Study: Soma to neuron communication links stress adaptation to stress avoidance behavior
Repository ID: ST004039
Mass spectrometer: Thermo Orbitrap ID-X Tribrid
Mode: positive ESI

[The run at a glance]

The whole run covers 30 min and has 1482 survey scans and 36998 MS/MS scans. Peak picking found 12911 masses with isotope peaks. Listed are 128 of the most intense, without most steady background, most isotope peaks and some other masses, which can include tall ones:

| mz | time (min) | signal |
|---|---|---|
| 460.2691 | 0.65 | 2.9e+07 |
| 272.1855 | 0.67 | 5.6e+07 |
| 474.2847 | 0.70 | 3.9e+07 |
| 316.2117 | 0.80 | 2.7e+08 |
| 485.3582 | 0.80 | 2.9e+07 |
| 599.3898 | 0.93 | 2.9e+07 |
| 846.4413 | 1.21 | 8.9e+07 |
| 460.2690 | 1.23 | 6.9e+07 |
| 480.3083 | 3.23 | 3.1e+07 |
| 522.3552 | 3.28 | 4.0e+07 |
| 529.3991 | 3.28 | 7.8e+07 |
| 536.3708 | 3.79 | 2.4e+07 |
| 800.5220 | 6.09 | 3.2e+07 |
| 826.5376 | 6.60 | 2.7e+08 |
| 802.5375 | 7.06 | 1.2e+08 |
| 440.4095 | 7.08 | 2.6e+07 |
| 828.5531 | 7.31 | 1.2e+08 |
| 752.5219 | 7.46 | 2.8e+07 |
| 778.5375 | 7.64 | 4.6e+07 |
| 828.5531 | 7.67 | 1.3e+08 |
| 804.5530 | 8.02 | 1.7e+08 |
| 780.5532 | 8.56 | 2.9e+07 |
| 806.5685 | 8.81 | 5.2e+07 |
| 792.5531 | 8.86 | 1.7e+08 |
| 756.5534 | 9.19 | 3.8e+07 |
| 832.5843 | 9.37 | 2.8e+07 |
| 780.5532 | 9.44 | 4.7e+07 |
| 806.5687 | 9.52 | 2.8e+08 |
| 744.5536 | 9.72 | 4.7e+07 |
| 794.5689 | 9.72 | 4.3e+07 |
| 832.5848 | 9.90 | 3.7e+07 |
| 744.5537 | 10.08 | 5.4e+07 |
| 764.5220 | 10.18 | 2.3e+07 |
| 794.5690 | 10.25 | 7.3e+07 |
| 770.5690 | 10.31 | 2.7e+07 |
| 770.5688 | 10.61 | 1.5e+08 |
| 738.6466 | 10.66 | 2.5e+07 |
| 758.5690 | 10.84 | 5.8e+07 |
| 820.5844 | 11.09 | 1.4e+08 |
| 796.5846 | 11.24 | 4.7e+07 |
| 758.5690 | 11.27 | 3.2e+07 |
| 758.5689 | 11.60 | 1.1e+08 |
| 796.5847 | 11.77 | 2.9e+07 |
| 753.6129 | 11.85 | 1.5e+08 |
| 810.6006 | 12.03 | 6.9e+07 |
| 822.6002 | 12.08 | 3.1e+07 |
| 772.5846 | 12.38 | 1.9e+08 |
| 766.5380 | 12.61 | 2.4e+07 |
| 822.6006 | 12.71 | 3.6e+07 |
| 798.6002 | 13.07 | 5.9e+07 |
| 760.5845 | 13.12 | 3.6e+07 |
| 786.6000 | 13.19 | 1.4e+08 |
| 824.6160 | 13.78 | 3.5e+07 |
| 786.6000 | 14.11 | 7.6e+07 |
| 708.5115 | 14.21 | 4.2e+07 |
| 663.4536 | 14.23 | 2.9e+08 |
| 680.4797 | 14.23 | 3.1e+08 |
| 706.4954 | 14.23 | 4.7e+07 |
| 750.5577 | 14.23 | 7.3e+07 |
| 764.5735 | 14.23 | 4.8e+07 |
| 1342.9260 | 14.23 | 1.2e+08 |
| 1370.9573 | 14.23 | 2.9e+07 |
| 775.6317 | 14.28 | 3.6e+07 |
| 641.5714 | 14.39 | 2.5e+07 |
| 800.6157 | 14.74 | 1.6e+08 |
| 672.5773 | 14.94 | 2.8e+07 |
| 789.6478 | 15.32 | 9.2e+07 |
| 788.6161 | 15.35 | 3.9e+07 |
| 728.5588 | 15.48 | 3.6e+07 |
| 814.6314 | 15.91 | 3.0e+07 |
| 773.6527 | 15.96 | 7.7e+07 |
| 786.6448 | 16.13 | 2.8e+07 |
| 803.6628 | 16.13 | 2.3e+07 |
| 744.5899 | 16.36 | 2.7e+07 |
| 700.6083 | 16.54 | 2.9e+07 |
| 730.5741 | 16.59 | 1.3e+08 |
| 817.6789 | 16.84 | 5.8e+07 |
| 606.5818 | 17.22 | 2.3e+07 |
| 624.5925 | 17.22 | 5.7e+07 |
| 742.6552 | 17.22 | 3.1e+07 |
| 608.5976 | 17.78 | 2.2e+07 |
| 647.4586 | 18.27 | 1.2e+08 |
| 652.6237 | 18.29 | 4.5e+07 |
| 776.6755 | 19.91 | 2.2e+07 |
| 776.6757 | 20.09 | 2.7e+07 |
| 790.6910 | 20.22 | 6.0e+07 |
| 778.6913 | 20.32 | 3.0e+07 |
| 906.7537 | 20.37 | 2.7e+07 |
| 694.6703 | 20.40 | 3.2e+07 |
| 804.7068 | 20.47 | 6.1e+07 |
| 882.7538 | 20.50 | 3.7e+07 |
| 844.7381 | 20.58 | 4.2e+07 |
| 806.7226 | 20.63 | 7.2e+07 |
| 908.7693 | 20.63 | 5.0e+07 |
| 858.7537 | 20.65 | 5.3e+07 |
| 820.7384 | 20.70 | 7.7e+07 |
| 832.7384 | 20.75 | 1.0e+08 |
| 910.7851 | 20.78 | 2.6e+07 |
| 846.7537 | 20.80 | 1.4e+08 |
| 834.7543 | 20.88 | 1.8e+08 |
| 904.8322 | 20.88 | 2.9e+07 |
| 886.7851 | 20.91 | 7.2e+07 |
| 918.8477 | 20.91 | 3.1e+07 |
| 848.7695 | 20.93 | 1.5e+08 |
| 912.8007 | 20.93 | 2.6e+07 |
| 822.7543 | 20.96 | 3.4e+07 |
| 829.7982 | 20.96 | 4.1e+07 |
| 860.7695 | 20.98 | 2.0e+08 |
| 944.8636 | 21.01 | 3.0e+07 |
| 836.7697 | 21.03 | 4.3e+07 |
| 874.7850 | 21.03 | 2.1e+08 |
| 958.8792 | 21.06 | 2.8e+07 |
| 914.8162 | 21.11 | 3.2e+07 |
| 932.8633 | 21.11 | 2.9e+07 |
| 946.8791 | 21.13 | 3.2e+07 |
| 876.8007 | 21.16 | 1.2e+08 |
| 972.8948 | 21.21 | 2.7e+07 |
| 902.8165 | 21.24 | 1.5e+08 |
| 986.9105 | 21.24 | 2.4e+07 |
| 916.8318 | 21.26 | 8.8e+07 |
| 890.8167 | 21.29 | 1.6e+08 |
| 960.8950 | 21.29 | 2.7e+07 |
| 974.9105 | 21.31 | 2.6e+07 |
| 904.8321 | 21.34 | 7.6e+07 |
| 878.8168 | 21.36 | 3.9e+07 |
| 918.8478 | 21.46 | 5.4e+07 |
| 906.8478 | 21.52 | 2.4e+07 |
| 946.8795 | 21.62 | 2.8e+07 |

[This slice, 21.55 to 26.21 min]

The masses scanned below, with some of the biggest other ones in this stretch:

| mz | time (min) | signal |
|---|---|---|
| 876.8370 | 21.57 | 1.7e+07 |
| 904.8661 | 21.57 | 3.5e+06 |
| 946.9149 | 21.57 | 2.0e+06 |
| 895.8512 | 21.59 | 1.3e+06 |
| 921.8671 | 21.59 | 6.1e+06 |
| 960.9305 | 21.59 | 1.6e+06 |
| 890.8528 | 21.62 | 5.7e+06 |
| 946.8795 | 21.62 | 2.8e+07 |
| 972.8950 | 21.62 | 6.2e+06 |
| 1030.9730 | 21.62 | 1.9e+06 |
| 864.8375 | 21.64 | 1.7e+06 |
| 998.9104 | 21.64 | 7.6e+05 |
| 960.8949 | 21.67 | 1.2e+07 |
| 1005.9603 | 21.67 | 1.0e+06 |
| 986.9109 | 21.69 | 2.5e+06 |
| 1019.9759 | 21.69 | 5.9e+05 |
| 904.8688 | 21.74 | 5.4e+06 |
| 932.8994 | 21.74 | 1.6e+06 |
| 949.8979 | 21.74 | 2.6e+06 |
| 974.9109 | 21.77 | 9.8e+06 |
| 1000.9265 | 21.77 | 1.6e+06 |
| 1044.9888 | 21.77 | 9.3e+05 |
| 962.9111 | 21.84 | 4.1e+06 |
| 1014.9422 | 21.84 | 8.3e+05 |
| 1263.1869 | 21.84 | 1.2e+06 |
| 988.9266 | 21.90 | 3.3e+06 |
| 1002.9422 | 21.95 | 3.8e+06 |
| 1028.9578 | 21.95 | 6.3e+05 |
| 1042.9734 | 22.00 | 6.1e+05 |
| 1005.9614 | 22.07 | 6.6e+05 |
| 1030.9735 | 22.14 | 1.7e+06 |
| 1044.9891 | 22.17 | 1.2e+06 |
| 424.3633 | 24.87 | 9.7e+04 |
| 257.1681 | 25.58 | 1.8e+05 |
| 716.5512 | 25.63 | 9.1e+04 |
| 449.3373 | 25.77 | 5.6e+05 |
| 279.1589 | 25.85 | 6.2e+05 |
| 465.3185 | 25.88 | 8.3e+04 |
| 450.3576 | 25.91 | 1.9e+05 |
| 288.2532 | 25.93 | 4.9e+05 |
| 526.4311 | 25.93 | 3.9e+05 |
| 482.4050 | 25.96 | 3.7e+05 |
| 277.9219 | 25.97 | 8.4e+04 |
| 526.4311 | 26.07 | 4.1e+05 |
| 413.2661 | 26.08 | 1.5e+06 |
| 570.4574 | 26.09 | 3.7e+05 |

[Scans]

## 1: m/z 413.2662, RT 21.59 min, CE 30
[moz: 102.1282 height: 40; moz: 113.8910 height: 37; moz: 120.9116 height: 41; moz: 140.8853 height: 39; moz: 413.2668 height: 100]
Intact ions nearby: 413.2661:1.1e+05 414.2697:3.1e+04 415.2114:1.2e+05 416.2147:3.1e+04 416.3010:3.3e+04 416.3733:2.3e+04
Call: Best ion formula, uncertain: C24H38NaO4+. This scan alone may not settle the call. Much of the strong signal is not assigned to this ion.

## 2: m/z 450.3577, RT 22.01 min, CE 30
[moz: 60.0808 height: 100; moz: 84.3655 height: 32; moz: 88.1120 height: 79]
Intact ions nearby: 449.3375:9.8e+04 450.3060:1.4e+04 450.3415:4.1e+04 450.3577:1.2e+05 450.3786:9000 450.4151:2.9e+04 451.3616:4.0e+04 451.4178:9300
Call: Best ion formula, uncertain: C27H48NO4+. This scan alone may not settle the call. Confidence 0.87.
Annotated peaks: 60.0808 C3H10N+ | 88.1120 C5H14N+

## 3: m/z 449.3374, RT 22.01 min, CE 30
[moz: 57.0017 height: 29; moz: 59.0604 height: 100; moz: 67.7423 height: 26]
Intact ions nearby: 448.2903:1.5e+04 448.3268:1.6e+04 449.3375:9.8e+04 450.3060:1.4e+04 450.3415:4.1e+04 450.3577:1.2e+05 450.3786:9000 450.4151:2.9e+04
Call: Best ion formula, uncertain: C26H45N2O4+. This scan alone may not settle the call. Confidence 0.78.
Annotated peaks: 59.0604 C2H7N2+

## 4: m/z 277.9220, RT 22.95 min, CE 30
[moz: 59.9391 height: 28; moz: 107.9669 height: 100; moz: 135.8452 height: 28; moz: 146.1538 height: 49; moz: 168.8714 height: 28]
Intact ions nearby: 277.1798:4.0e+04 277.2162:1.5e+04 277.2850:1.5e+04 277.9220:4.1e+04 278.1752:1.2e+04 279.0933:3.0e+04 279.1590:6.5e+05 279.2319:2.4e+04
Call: Reads as inorganic or metal-containing ion. Confidence 0.65. The spectrum may be mixed.

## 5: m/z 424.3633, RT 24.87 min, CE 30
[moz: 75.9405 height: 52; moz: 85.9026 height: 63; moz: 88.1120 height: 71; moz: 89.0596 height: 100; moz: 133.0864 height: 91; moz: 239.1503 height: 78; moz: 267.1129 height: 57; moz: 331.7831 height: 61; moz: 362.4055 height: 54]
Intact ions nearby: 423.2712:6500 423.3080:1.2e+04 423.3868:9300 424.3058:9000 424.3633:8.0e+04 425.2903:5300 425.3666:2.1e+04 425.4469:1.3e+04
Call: Best ion formula, uncertain: C22H50NO6+.

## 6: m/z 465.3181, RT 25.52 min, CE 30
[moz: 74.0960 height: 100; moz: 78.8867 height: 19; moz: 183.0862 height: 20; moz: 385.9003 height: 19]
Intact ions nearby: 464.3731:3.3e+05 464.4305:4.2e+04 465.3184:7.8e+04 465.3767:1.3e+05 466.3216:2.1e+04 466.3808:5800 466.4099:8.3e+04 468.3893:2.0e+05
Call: Composition C25H46NaO6+; not identified further. This ion alone may not settle the call. Much of the strong signal is not assigned to this ion. The spectrum may be mixed.

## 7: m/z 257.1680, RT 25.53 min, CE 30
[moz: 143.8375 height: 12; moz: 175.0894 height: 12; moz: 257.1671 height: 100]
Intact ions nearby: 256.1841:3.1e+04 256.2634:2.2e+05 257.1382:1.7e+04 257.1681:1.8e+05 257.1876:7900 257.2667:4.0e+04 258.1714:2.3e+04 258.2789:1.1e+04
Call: Best ion formula, uncertain: C13H25N2OS+. This scan alone may not settle the call.

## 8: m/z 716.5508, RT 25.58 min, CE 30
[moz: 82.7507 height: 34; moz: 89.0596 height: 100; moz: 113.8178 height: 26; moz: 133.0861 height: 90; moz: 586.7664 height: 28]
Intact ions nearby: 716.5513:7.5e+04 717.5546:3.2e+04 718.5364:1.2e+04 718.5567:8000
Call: Ion C36H78NO12+, likely [M+NH4]+ of C36H74O12; structure open. Confidence 0.80. Likely class: Organooxygen compounds. This scan alone may not settle the call.
Ranked candidates for C36H74O12 [M+NH4]+: CCCCCCCCCCCCCCOCCOCCOCCOCCOCCOCCOCCOCCOCCOCCOCCO (0.38) | not listed (0.62)
Annotated peaks: 89.0596 C4H9O2+ | 133.0861 C6H13O3+

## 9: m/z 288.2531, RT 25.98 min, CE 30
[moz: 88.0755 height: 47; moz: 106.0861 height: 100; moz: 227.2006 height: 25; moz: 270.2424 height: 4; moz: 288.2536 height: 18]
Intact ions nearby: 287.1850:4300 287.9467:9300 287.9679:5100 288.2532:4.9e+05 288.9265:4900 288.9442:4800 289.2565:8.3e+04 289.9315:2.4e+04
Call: C16H33NO3, seen as [M+H]+. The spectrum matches Lauryl diethanolamide, CCCCCCCCCCCC(=O)N(CCO)CCO (MSI level 2). Chain, branch and double-bond positions are not determined. Compound class: Lipids and lipid-like molecules > Fatty Acyls.
Annotated peaks: 88.0755 C4H10NO+ | 106.0861 C4H12NO2+ | 227.2006 C14H27O2+ loss of C2H7NO | 270.2424 C16H32NO2+ loss of H2O | 288.2536 precursor

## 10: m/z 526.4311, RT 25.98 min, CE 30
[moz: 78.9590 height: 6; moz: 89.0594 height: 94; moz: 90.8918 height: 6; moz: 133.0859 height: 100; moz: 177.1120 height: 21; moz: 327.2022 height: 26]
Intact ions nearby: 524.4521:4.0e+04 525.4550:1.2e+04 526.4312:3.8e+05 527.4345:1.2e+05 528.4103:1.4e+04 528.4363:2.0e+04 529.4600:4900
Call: Ion C27H60NO8+, likely [M+NH4]+ of C27H56O8; structure open. Confidence 0.98. Likely class: Organooxygen compounds.
Ranked candidates for C27H56O8 [M+NH4]+: CCCCCCCCCCCCCOCCOCCOCCOCCOCCOCCOCCO (0.19) | CCCCCCCCCCCC(C)OCCOCCOCCOCCOCCOCCOCCO (in silico) (0.10) | not listed (0.71)

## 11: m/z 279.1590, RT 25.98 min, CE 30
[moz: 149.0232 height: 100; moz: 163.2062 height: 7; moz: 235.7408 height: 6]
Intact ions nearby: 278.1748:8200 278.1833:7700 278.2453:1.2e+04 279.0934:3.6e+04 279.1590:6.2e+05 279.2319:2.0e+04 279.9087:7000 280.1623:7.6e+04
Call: Composition C16H23O4+; not identified further. Confidence 0.92. Likely class: Benzene and substituted derivatives.
Ranked candidates for C16H22O4 [M+H]+: Dibutyl phthalate, CCCCOC(=O)c1ccccc1C(=O)OCCCC (0.26) | Diisobutyl phthalate, CC(C)COC(=O)c1ccccc1C(=O)OCC(C)C (0.05) | Octyl hydrogen phthalate, CCCCCCCCOC(=O)c1ccccc1C(=O)O (0.05) | MEHP, CCCCC(CC)COC(=O)c1ccccc1C(=O)O (0.03) | not listed (0.61)
Annotated peaks: 149.0232 C8H5O3+

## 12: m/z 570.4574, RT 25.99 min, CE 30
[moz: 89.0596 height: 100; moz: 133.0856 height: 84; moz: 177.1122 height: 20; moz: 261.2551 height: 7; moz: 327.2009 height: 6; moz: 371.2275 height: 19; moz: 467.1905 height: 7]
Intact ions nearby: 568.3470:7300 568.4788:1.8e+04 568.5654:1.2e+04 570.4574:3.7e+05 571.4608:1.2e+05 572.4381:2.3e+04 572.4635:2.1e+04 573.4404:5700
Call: Ion C29H64NO9+, likely [M+NH4]+ of C29H60O9; structure open. Confidence 0.95.
Ranked candidates for C29H60O9 [M+NH4]+: CCCCCCCCCCCC(C)OCCOCCOCCOCCOCCOCCOCCOCCO (0.26) | CCCCCCCCCCCCCOCCOCCOCCOCCOCCOCCOCCOCCO (0.14) | CCCCCCCCCCC(CC)OCCOCCOCCOCCOCCOCCOCCOCCO (in silico) (0.04) | CCCCCCC(CCCCCC)OCCOCCOCCOCCOCCOCCOCCOCCO (in silico) (0.03) | not listed (0.53)
Annotated peaks: 89.0596 C4H9O2+ | 133.0856 C6H13O3+ | 177.1122 C8H17O4+ | 327.2009 C14H31O8+ | 371.2275 C16H35O9+

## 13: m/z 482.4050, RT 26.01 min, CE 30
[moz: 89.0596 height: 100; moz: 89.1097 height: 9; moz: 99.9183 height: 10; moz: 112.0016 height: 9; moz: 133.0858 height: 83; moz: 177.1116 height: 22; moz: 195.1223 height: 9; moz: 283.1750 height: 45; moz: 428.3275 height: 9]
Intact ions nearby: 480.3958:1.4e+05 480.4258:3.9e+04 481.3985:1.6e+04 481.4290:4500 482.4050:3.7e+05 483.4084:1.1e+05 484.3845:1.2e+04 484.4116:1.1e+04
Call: Ion C25H56NO7+, likely [M+NH4]+ of C25H52O7; structure open. Confidence 0.92. Likely class: Organooxygen compounds.
Ranked candidates for C25H52O7 [M+NH4]+: CCCCCCCCCCCCCOCCOCCOCCOCCOCCOCCO (0.28) | CCCCCCCCCCCC(C)OCCOCCOCCOCCOCCOCCO (in silico) (0.06) | not listed (0.66)
Annotated peaks: 195.1223 C8H19O5+ | 283.1750 C12H27O7+

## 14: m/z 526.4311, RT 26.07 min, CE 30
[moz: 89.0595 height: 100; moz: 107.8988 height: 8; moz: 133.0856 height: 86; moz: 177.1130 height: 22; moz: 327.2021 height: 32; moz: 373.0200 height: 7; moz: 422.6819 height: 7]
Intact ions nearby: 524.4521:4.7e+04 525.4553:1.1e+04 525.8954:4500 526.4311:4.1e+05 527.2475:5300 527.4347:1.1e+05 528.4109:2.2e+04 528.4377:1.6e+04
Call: Ion C27H60NO8+, likely [M+NH4]+ of C27H56O8; structure open. Confidence 0.98. Likely class: Organooxygen compounds.
Ranked candidates for C27H56O8 [M+NH4]+: CCCCCCCCCCCCCOCCOCCOCCOCCOCCOCCOCCO (0.19) | CCCCCCCCCCCC(C)OCCOCCOCCOCCOCCOCCOCCO (in silico) (0.10) | not listed (0.71)

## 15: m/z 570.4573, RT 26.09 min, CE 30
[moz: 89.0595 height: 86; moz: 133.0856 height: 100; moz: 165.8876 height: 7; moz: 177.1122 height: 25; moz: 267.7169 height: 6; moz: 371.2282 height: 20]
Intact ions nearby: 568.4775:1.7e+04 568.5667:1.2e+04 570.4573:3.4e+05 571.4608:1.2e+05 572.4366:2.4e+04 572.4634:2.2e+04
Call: Ion C29H64NO9+, likely [M+NH4]+ of C29H60O9; structure open. Confidence 0.95. Likely class: Organooxygen compounds.
Ranked candidates for C29H60O9 [M+NH4]+: CCCCCCCCCCCC(C)OCCOCCOCCOCCOCCOCCOCCOCCO (0.26) | CCCCCCCCCCCCCOCCOCCOCCOCCOCCOCCOCCOCCO (0.14) | CCCCCCCCCCC(CC)OCCOCCOCCOCCOCCOCCOCCOCCO (in silico) (0.04) | CCCCCCC(CCCCCC)OCCOCCOCCOCCOCCOCCOCCOCCO (in silico) (0.03) | not listed (0.53)
Annotated peaks: 89.0595 C4H9O2+ | 133.0856 C6H13O3+ | 177.1122 C8H17O4+

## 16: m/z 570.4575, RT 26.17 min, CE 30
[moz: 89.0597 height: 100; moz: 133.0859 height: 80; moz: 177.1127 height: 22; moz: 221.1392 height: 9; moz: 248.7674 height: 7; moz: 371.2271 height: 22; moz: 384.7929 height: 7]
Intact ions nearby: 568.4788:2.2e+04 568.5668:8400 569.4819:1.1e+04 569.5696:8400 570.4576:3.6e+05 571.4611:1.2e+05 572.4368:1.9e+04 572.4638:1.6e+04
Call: Ion C29H64NO9+, likely [M+NH4]+ of C29H60O9; structure open. Confidence 0.95. Likely class: Organooxygen compounds.
Ranked candidates for C29H60O9 [M+NH4]+: CCCCCCCCCCCC(C)OCCOCCOCCOCCOCCOCCOCCOCCO (0.26) | CCCCCCCCCCCCCOCCOCCOCCOCCOCCOCCOCCOCCO (0.14) | CCCCCCCCCCC(CC)OCCOCCOCCOCCOCCOCCOCCOCCO (in silico) (0.04) | CCCCCCC(CCCCCC)OCCOCCOCCOCCOCCOCCOCCOCCO (in silico) (0.03) | not listed (0.53)
Annotated peaks: 89.0597 C4H9O2+ | 133.0859 C6H13O3+ | 177.1127 C8H17O4+ | 371.2271 C16H35O9+

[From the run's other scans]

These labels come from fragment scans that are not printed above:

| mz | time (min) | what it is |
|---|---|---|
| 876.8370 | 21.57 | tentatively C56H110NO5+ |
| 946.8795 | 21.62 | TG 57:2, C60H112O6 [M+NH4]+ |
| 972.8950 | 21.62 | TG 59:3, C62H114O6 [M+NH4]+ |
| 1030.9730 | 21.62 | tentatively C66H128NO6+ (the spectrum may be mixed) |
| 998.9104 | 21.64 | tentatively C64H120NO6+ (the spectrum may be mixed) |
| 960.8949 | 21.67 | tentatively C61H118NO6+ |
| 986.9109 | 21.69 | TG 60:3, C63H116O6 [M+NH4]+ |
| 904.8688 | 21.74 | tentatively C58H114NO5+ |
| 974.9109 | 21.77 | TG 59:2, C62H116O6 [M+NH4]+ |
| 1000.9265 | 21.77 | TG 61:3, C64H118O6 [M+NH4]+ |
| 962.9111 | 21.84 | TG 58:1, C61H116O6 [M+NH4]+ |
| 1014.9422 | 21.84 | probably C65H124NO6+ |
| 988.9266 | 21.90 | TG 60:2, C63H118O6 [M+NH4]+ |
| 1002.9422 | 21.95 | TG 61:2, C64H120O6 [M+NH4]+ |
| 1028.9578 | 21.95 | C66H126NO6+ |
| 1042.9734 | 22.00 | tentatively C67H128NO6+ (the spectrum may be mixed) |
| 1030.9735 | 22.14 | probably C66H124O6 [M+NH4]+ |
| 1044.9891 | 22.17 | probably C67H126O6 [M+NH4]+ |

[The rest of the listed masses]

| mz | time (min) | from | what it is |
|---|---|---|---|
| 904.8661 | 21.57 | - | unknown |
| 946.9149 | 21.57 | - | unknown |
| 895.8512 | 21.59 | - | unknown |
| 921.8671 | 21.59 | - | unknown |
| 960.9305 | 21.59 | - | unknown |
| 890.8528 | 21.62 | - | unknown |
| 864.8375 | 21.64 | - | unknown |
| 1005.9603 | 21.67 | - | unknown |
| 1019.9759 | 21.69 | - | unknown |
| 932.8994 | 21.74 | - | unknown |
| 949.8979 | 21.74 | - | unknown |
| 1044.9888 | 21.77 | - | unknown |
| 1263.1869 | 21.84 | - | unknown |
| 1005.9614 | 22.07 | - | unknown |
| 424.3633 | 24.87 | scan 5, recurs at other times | tentatively C22H50NO6+ (perhaps background, or a peak's tail) |
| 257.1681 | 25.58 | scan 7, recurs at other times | tentatively C13H25N2OS+ (perhaps background, or a peak's tail) |
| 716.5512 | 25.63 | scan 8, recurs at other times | probably C36H74O12 [M+NH4]+ (perhaps background, or a peak's tail) |
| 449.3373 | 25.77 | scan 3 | tentatively C26H45N2O4+ |
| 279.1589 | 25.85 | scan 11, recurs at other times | C16H23O4+ (perhaps background, or a peak's tail) |
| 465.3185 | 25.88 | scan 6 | probably C25H46NaO6+ (the spectrum may be mixed) |
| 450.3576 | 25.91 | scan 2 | tentatively C27H48NO4+ |
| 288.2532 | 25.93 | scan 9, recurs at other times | putatively Lauryl diethanolamide or an isomer, C16H33NO3 [M+H]+, usually a lab contaminant (perhaps background, or a peak's tail) |
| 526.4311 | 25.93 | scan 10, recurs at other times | probably C27H56O8 [M+NH4]+ (perhaps background, or a peak's tail) |
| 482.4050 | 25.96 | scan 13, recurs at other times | probably C25H52O7 [M+NH4]+ (perhaps background, or a peak's tail) |
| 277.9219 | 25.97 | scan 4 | probably an inorganic or metal-containing ion |
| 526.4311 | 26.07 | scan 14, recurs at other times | probably C27H56O8 [M+NH4]+ (perhaps background, or a peak's tail) |
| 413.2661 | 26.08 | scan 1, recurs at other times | tentatively C24H38NaO4+ (the spectrum may be mixed) (perhaps background, or a peak's tail) |
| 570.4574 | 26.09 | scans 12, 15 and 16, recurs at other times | probably C29H60O9 [M+NH4]+ (perhaps background, or a peak's tail) |